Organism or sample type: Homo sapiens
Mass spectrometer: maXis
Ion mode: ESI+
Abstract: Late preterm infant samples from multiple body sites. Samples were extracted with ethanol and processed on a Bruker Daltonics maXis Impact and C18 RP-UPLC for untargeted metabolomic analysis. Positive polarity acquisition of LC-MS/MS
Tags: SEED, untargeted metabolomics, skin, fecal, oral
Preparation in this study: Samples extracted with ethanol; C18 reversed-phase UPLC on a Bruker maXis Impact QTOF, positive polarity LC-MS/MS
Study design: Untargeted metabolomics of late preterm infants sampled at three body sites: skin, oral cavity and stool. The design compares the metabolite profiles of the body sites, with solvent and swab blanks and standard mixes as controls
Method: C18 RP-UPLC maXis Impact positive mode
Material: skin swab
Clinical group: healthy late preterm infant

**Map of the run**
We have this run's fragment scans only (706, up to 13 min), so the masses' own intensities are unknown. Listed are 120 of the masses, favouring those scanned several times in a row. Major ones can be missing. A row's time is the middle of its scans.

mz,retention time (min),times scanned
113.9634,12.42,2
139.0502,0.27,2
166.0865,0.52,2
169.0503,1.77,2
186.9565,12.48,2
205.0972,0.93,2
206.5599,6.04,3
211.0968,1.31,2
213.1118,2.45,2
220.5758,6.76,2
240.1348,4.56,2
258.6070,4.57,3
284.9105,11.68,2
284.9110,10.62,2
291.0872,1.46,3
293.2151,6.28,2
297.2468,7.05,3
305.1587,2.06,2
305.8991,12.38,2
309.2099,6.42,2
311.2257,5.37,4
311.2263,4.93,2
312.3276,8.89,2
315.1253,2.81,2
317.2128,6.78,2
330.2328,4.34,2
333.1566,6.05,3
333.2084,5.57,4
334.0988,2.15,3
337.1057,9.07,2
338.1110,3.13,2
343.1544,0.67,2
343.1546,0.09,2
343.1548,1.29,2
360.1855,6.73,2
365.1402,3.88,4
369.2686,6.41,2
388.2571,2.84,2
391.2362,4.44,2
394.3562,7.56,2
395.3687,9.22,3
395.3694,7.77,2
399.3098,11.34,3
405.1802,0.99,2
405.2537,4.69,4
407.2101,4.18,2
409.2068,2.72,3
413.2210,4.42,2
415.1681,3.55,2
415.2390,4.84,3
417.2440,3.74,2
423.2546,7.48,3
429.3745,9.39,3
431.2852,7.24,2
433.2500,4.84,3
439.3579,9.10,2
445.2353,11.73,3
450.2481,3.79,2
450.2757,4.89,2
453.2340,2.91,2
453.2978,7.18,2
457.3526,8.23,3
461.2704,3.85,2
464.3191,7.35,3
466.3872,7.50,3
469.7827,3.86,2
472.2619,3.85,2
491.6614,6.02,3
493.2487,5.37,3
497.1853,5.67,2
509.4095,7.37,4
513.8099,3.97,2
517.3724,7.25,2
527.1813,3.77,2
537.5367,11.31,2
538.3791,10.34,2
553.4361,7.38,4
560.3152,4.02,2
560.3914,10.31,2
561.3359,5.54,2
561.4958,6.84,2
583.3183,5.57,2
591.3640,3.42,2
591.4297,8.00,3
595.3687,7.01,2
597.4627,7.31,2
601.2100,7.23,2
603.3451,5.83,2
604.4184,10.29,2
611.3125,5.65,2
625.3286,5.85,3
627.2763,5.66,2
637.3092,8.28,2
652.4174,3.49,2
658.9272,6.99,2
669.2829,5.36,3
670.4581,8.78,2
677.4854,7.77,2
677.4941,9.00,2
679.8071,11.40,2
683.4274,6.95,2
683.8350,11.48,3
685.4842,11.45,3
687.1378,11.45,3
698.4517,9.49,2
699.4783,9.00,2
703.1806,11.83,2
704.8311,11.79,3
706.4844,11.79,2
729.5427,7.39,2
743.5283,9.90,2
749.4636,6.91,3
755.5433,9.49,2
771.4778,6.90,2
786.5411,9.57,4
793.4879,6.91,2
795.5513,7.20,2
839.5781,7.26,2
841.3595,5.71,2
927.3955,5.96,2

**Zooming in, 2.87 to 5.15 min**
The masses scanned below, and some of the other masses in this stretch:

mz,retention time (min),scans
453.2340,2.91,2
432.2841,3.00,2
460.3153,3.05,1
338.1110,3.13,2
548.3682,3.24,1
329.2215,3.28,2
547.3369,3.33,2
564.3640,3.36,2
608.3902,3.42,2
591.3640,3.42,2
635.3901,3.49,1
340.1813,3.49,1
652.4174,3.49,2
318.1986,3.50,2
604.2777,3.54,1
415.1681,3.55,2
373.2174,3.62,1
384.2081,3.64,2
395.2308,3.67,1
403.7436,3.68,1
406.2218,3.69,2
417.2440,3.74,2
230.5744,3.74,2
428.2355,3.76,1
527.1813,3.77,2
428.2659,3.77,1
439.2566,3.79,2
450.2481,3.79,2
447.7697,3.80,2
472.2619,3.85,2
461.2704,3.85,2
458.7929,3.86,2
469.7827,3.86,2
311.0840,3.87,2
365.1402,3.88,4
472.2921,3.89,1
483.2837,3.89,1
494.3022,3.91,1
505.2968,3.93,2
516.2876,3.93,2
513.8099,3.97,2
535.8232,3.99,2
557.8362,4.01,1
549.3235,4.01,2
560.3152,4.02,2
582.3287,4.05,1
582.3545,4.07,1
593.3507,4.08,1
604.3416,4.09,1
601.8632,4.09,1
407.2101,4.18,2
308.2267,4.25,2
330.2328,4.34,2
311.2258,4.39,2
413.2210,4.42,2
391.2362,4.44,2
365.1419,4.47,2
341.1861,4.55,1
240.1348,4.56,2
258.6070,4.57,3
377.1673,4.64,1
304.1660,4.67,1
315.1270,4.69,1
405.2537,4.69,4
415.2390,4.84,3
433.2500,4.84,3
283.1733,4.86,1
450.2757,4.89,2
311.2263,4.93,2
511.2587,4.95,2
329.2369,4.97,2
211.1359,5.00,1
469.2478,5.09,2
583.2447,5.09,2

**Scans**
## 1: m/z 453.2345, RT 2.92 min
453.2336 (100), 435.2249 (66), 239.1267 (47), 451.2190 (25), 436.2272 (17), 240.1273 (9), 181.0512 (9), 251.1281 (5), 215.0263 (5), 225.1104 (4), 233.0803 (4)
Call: Precursor loses H2O to 435.2249. C19H34N4NaO7+; most likely C19H34N4O7 as [M+Na]+. No structure assigned. Another ion of the same compound would help confirm this.

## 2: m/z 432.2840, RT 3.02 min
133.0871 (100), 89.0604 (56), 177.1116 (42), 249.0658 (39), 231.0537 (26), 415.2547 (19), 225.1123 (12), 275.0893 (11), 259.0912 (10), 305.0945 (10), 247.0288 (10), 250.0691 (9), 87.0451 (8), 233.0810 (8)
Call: Precursor loses NH3 to 415.2547. Likely Nonaethylene glycol, OCCOCCOCCOCCOCCOCCOCCOCCOCCO (C18H38O10, [M+NH4]+). Likely class: Organooxygen compounds.
Ranked candidates for C18H38O10 [M+NH4]+:
  Nonaethylene glycol, OCCOCCOCCOCCOCCOCCOCCOCCOCCO (86%)
  not listed (14%)

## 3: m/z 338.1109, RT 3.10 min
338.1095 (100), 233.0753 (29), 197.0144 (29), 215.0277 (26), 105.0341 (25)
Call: Tentative composition C18H18NaO5+. The selected precursor is its M+1 isotope peak.

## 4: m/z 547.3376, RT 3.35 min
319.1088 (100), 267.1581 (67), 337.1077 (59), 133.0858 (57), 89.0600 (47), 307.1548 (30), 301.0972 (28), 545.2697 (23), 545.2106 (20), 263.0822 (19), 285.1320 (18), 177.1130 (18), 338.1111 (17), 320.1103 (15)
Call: Peaks explained: 285.1320 C14H21O6+, 267.1581 C15H23O4+, 133.0858 C6H13O3+, 89.0600 C4H9O2+. The ion is C24H51O13+. Much of the strong signal is not assigned to this ion.

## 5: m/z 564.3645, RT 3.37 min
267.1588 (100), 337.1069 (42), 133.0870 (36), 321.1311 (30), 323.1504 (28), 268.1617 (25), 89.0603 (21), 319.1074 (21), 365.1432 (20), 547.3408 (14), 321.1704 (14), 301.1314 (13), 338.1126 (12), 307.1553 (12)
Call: Precursor loses NH3 to 547.3408. Tentative composition C24H54NO13+. A better scan would help confirm this.

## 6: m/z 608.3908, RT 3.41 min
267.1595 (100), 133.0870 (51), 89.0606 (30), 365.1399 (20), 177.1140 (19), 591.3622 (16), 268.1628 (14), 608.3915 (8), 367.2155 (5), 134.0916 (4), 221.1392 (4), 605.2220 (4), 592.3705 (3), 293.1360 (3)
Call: Precursor loses NH3 to 591.3622. Assigned ions: 267.1595 C15H23O4+, 133.0870 C6H13O3+. [M+NH4]+ of C26H54O14; best candidate, uncertain: HO-PEG13-OH, OCCOCCOCCOCCOCCOCCOCCOCCOCCOCCOCCOCCOCCO.
Ranked candidates for C26H54O14 [M+NH4]+:
  HO-PEG13-OH, OCCOCCOCCOCCOCCOCCOCCOCCOCCOCCOCCOCCOCCO (67%)
  not listed (33%)

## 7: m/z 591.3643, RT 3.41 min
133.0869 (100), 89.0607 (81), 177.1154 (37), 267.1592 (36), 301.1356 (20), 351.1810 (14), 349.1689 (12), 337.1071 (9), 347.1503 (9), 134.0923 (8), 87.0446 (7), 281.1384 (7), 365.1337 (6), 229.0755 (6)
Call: Comes out with scan 6, and together they fit one molecule, C26H54O14, as [M+NH4]+ there and [M+H]+ here. Likely HO-PEG13-OH, OCCOCCOCCOCCOCCOCCOCCOCCOCCOCCOCCOCCOCCO (C26H54O14, [M+H]+). A better scan would help confirm this.
Ranked candidates for C26H54O14 [M+H]+:
  HO-PEG13-OH, OCCOCCOCCOCCOCCOCCOCCOCCOCCOCCOCCOCCOCCO (79%)
  not listed (21%)

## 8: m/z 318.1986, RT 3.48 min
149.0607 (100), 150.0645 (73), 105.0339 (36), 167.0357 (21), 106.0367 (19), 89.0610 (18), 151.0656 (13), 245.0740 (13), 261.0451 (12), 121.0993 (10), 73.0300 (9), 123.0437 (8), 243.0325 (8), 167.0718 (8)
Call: By mass alone: 89.0610 C4H9O2+, 73.0300 C3H5O2+.

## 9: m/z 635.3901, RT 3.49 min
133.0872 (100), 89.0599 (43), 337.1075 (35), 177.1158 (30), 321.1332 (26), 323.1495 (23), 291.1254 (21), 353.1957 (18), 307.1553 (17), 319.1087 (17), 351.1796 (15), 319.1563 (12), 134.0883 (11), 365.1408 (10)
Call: Fragment formulas: 321.1332 C17H21O6+, 133.0872 C6H13O3+, 89.0599 C4H9O2+. Likely HO-PEG14-OH, OCCOCCOCCOCCOCCOCCOCCOCCOCCOCCOCCOCCOCCOCCO (C28H58O15, [M+H]+). Likely class: Organooxygen compounds.
Ranked candidates for C28H58O15 [M+H]+:
  HO-PEG14-OH, OCCOCCOCCOCCOCCOCCOCCOCCOCCOCCOCCOCCOCCOCCO (77%)
  not listed (23%)

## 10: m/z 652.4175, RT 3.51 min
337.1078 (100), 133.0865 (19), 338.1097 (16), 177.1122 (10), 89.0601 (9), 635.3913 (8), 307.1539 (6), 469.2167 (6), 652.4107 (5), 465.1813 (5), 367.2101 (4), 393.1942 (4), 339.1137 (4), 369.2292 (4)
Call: Elutes with scan 9, and the two masses fit one molecule, C28H58O15, as [M+H]+ there and [M+NH4]+ here. That would make the ion C28H62NO15+.

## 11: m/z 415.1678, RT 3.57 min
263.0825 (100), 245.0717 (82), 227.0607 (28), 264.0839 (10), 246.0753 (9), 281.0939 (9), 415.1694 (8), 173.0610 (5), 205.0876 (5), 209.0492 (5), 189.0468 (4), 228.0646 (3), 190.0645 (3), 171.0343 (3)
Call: Tentative composition C30H23O2+. Possibly formed in the source. Much of the strong signal is not assigned to this ion.

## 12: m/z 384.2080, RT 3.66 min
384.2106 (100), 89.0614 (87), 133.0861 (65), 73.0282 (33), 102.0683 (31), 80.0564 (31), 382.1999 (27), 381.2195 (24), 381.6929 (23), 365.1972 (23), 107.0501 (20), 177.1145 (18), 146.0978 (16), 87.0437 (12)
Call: By mass alone: 89.0614 C4H9O2+, 87.0437 C4H7O2+, 73.0282 C3H5O2+.

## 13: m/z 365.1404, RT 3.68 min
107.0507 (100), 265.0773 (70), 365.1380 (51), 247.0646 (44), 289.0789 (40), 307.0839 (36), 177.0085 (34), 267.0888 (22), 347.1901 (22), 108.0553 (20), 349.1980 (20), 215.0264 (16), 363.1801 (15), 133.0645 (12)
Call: Tentative composition C20H22NaO5+. A better scan would help confirm this. Much of the strong signal is not assigned to this ion.

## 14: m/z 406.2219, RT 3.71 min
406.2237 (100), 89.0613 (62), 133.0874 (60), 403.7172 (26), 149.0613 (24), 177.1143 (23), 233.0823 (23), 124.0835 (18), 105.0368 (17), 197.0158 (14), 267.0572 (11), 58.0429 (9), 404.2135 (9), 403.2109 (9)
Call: By mass alone: 89.0613 C4H9O2+.

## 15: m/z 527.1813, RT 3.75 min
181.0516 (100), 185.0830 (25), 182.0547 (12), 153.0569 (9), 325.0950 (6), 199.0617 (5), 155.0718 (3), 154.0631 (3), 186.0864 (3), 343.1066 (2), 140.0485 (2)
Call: Tentatively COc1cc(C(=O)OCC2OC(Oc3cc(OC)c(OC)c(OC)c3)C(O)C(O)C2O)cc(OC)c1O or a related isomer (C24H30O13, [M+H]+). Likely class: Tannins.
Ranked candidates for C24H30O13 [M+H]+:
  COc1cc(C(=O)OCC2OC(Oc3cc(OC)c(OC)c(OC)c3)C(O)C(O)C2O)cc(OC)c1O (12%)
  COc1cc(OC)c(OC2OC(COC(=O)c3cc(OC)c(O)c(OC)c3)C(O)C(O)C2O)c(OC)c1 (in silico) (4%)
  not listed (84%)

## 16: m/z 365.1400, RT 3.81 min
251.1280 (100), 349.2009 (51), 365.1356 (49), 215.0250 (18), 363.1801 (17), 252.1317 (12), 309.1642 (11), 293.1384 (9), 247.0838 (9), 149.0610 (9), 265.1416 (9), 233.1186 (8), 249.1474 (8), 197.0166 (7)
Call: Tentative composition C20H22NaO5+. A better scan would help confirm this.

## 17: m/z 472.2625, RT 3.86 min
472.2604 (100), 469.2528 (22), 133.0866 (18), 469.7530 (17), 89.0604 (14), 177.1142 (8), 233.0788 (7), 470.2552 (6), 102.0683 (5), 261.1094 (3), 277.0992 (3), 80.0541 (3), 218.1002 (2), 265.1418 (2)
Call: By mass alone: 89.0604 C4H9O2+.

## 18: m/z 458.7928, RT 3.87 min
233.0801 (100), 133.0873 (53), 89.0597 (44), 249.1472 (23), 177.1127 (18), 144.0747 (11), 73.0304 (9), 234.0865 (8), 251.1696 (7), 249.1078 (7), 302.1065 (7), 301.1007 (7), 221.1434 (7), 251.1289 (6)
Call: By mass alone: 89.0597 C4H9O2+, 73.0304 C3H5O2+.

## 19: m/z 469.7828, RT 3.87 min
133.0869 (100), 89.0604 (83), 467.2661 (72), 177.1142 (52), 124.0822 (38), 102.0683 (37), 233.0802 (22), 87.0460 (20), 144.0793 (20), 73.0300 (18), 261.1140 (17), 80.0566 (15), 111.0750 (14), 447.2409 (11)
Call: By mass alone: 89.0604 C4H9O2+, 87.0460 C4H7O2+, 73.0300 C3H5O2+.

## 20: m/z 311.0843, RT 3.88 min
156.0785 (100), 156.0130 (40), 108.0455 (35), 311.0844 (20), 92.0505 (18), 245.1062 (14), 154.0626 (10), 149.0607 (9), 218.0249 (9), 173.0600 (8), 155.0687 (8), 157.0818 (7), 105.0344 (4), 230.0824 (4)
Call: Tentatively Sulfadimethoxine, COc1cc(NS(=O)(=O)c2ccc(N)cc2)nc(OC)n1 or a related isomer (C12H14N4O4S, [M+H]+). A better scan would help confirm this.
Ranked candidates for C12H14N4O4S [M+H]+:
  Sulfadimethoxine, COc1cc(NS(=O)(=O)c2ccc(N)cc2)nc(OC)n1 (20%)
  Sulfadoxine, COc1ncnc(NS(=O)(=O)c2ccc(N)cc2)c1OC (6%)
  not listed (74%)

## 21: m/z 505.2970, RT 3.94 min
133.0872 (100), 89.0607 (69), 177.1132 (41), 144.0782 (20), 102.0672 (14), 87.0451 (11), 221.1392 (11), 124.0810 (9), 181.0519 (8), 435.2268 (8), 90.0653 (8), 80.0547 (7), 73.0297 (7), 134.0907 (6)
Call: By mass alone: 89.0607 C4H9O2+, 87.0451 C4H7O2+, 73.0297 C3H5O2+.

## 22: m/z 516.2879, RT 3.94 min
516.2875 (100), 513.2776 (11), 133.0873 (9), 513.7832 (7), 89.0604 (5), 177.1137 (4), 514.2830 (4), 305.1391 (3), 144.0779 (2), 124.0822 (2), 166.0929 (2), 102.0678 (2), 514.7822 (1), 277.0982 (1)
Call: By mass alone: 89.0604 C4H9O2+.

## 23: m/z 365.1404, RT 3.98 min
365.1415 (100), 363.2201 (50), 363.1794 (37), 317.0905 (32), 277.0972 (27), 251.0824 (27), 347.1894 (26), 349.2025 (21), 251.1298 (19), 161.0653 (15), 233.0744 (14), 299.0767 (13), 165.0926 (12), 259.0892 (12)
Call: Tentative composition C20H22NaO5+. A better scan would help confirm this.

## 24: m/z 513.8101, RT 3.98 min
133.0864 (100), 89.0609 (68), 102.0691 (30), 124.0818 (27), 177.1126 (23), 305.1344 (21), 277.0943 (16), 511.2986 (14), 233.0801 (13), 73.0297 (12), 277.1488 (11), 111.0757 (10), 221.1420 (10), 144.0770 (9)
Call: By mass alone: 89.0609 C4H9O2+, 73.0297 C3H5O2+.

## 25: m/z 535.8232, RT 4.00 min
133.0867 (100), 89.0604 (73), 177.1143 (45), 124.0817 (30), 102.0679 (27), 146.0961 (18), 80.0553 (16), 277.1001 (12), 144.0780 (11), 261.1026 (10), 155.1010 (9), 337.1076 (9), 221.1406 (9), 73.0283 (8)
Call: By mass alone: 89.0604 C4H9O2+, 73.0283 C3H5O2+.

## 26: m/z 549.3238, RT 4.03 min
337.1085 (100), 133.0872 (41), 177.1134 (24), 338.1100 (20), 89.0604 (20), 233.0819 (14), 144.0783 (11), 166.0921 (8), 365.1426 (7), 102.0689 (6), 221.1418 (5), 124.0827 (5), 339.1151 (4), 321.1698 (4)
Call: Tentative composition C26H49N2O8S+. Another ion of the same compound would help confirm this.

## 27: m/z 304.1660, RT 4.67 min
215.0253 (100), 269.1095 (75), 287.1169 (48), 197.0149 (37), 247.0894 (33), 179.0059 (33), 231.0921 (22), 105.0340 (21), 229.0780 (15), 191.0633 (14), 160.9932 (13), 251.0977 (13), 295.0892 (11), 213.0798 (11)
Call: Unknown.

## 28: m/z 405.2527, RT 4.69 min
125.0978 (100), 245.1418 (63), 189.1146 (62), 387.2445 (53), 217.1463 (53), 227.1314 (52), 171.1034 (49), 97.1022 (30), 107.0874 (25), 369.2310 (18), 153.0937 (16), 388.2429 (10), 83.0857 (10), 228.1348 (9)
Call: Precursor loses H2O to 387.2445, 2 H2O to 369.2310. Tentative composition C20H37O8+.

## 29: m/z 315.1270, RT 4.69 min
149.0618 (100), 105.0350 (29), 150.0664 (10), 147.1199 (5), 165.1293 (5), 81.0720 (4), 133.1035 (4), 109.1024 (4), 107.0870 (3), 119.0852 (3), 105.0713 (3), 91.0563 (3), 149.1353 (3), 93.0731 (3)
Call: Peaks explained: 149.0618 C9H9O2+, 105.0350 C7H5O+. [M+H]+ of C18H18O5; best candidate, uncertain: Diethylene glycol dibenzoate, O=C(OCCOCCOC(=O)c1ccccc1)c1ccccc1.
Ranked candidates for C18H18O5 [M+H]+:
  Diethylene glycol dibenzoate, O=C(OCCOCCOC(=O)c1ccccc1)c1ccccc1 (53%)
  not listed (47%)

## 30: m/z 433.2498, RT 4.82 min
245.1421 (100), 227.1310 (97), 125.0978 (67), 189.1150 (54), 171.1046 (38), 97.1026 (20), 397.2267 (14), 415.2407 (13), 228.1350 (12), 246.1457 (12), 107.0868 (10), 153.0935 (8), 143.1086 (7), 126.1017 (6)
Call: Precursor loses H2O to 415.2407, 2 H2O to 397.2267. By mass alone: 143.1086 C8H15O2+, 107.0868 C8H11+, 97.1026 C7H13+.

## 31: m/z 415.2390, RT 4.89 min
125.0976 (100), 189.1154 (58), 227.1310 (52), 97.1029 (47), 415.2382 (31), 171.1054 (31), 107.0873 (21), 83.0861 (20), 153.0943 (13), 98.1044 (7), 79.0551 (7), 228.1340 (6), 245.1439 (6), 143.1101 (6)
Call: Peaks explained: 125.0976 C8H13O+, 107.0873 C8H11+, 97.1029 C7H13+, 83.0861 C6H11+. Tentative composition C21H35O8+.

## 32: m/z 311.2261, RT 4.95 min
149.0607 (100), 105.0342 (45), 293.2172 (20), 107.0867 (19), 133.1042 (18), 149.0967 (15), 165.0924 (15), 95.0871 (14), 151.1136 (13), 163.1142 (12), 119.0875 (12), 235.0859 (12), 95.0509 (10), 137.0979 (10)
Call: Precursor loses H2O to 293.2172. Tentative composition C18H31O4+. A better scan would help confirm this.

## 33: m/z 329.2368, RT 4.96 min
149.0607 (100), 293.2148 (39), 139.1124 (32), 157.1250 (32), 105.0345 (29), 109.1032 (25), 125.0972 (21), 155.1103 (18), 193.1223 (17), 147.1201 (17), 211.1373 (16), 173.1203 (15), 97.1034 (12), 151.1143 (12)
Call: Precursor loses 2 H2O to 293.2148. Assigned ions: 293.2148 C18H29O3+, 149.0607 C9H9O2+. A weak lead: FA 18:2;O3, C18H32O5, [M+H]+.

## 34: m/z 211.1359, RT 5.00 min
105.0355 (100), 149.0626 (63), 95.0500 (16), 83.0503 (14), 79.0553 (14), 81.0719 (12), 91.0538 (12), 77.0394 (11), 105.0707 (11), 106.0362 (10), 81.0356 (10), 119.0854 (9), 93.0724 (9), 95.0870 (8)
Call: By mass alone: 95.0870 C7H11+, 81.0719 C6H9+, 79.0553 C6H7+.

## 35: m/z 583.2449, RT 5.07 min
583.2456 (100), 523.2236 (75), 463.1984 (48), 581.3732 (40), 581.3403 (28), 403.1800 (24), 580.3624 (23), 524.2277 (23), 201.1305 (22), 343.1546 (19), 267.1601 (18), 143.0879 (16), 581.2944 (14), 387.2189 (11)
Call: Precursor loses C2H4O2 to 523.2236, C6H12O6 to 403.1800. Tentative composition C28H39O13+. A better scan would help confirm this.

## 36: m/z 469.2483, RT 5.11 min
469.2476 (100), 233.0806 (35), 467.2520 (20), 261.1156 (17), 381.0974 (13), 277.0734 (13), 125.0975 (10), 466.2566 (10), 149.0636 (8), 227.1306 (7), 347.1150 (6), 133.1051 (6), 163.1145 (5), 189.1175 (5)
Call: Unknown.

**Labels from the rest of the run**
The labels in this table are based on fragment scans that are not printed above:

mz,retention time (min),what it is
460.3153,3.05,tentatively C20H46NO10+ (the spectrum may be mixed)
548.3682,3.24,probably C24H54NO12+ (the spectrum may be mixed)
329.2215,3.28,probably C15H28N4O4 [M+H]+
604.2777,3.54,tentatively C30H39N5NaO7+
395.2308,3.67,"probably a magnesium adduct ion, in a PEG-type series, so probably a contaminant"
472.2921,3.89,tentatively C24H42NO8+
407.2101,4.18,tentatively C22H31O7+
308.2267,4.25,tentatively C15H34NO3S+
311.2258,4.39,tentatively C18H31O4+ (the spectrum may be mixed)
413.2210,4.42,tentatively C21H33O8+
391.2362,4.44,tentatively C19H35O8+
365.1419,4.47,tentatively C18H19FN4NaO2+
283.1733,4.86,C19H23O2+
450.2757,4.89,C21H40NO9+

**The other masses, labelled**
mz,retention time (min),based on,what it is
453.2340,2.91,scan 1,probably C19H34N4O7 [M+Na]+
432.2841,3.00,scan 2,"likely Nonaethylene glycol, C18H38O10 [M+NH4]+, usually a lab contaminant"
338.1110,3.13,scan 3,perhaps an isotope peak of C18H18NaO5+
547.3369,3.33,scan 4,"probably C24H51O13+ (the spectrum may be mixed), in a PEG-type series, so probably a contaminant"
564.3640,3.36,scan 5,tentatively C24H54NO13+
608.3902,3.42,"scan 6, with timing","probably [M+NH4]+ of the molecule that gives 591.3640 (likely HO-PEG13-OH), usually a lab contaminant"
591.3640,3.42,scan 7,"likely HO-PEG13-OH, C26H54O14 [M+H]+, usually a lab contaminant"
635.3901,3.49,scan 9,"likely HO-PEG14-OH, C28H58O15 [M+H]+, usually a lab contaminant"
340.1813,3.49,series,"likely a PEG-type polymer or detergent, in a series with steps of C2H4O"
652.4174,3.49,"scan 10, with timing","probably [M+NH4]+ of the molecule that gives 635.3901 (likely HO-PEG14-OH), usually a lab contaminant"
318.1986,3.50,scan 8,unlabelled
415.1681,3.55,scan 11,tentatively C30H23O2+ (the spectrum may be mixed)
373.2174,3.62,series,"likely a PEG-type polymer or detergent, in a series with steps of C2H4O"
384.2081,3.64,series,"likely a PEG-type polymer or detergent, in a series with steps of C2H4O"
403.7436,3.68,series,"likely a PEG-type polymer or detergent, in a series with steps of C2H4O"
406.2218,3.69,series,"likely a PEG-type polymer or detergent, in a series with steps of C2H4O"
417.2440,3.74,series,"likely a PEG-type polymer or detergent, in a series with steps of C2H4O"
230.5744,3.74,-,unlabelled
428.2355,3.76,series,"likely a PEG-type polymer or detergent, in a series with steps of C2H4O"
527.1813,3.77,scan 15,"tentatively COc1cc(C(=O)OCC2OC(Oc3cc(OC)c(OC)c(OC)c3)C(O)C(O)C2O)cc(OC)c1O or an isomer, C24H30O13 [M+H]+"
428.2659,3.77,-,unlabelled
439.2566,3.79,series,"likely a PEG-type polymer or detergent, in a series with steps of C2H4O"
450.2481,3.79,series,"likely a PEG-type polymer or detergent, in a series with steps of C2H4O"
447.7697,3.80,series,"likely a PEG-type polymer or detergent, in a series with steps of C2H4O"
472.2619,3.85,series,"likely a PEG-type polymer or detergent, in a series with steps of C2H4O"
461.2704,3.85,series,"likely a PEG-type polymer or detergent, in a series with steps of C2H4O"
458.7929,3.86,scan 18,unlabelled
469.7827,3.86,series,"likely a PEG-type polymer or detergent, in a series with steps of C2H4O"
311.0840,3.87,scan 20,"tentatively Sulfadimethoxine or an isomer, C12H14N4O4S [M+H]+, often an added standard"
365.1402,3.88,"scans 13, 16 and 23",tentatively C20H22NaO5+ (the spectrum may be mixed)
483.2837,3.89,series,"likely a PEG-type polymer or detergent, in a series with steps of C2H4O"
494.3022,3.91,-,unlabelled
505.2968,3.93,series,"likely a PEG-type polymer or detergent, in a series with steps of C2H4O"
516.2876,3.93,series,"likely a PEG-type polymer or detergent, in a series with steps of C2H4O"
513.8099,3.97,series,"likely a PEG-type polymer or detergent, in a series with steps of C2H4O"
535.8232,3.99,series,"likely a PEG-type polymer or detergent, in a series with steps of C2H4O"
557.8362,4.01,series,"likely a PEG-type polymer or detergent, in a series with steps of C2H4O"
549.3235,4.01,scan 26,tentatively C26H49N2O8S+
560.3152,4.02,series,"likely a PEG-type polymer or detergent, in a series with steps of C2H4O"
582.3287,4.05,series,"likely a PEG-type polymer or detergent, in a series with steps of C2H4O"
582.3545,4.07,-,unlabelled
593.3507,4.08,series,"likely a PEG-type polymer or detergent, in a series with steps of C2H4O"
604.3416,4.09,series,"likely a PEG-type polymer or detergent, in a series with steps of C2H4O"
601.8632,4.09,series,"likely a PEG-type polymer or detergent, in a series with steps of C2H4O"
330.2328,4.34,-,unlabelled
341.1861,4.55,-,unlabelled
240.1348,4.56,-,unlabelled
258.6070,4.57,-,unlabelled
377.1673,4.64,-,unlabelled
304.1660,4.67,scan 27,unlabelled
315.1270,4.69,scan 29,"tentatively Diethylene glycol dibenzoate, C18H18O5 [M+H]+, usually a lab contaminant"
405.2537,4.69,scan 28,tentatively C20H37O8+
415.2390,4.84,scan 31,tentatively C21H35O8+
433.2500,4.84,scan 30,unlabelled
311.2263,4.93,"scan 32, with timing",probably [M+H-H2O]+ of the molecule that gives 329.2369 (tentatively FA 18:2;O3)
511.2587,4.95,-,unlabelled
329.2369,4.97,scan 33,"tentatively FA 18:2;O3, C18H32O5 [M+H]+"
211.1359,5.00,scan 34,unlabelled
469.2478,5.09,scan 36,unlabelled
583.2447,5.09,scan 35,tentatively C28H39O13+

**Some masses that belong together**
- At 3.42 min, 2 masses probably come from one molecule, likely HO-PEG13-OH (C26H54O14), usually a lab contaminant: 591.3640 [M+H]+ and 608.3902 [M+NH4]+.
- At 3.49 min, 2 masses probably come from one molecule, likely HO-PEG14-OH (C28H58O15), usually a lab contaminant: 635.3901 [M+H]+ and 652.4174 [M+NH4]+.
- At 4.97 min, 2 masses probably come from one molecule, tentatively FA 18:2;O3 (C18H32O5): 329.2369 [M+H]+ and 311.2263 [M+H-H2O]+.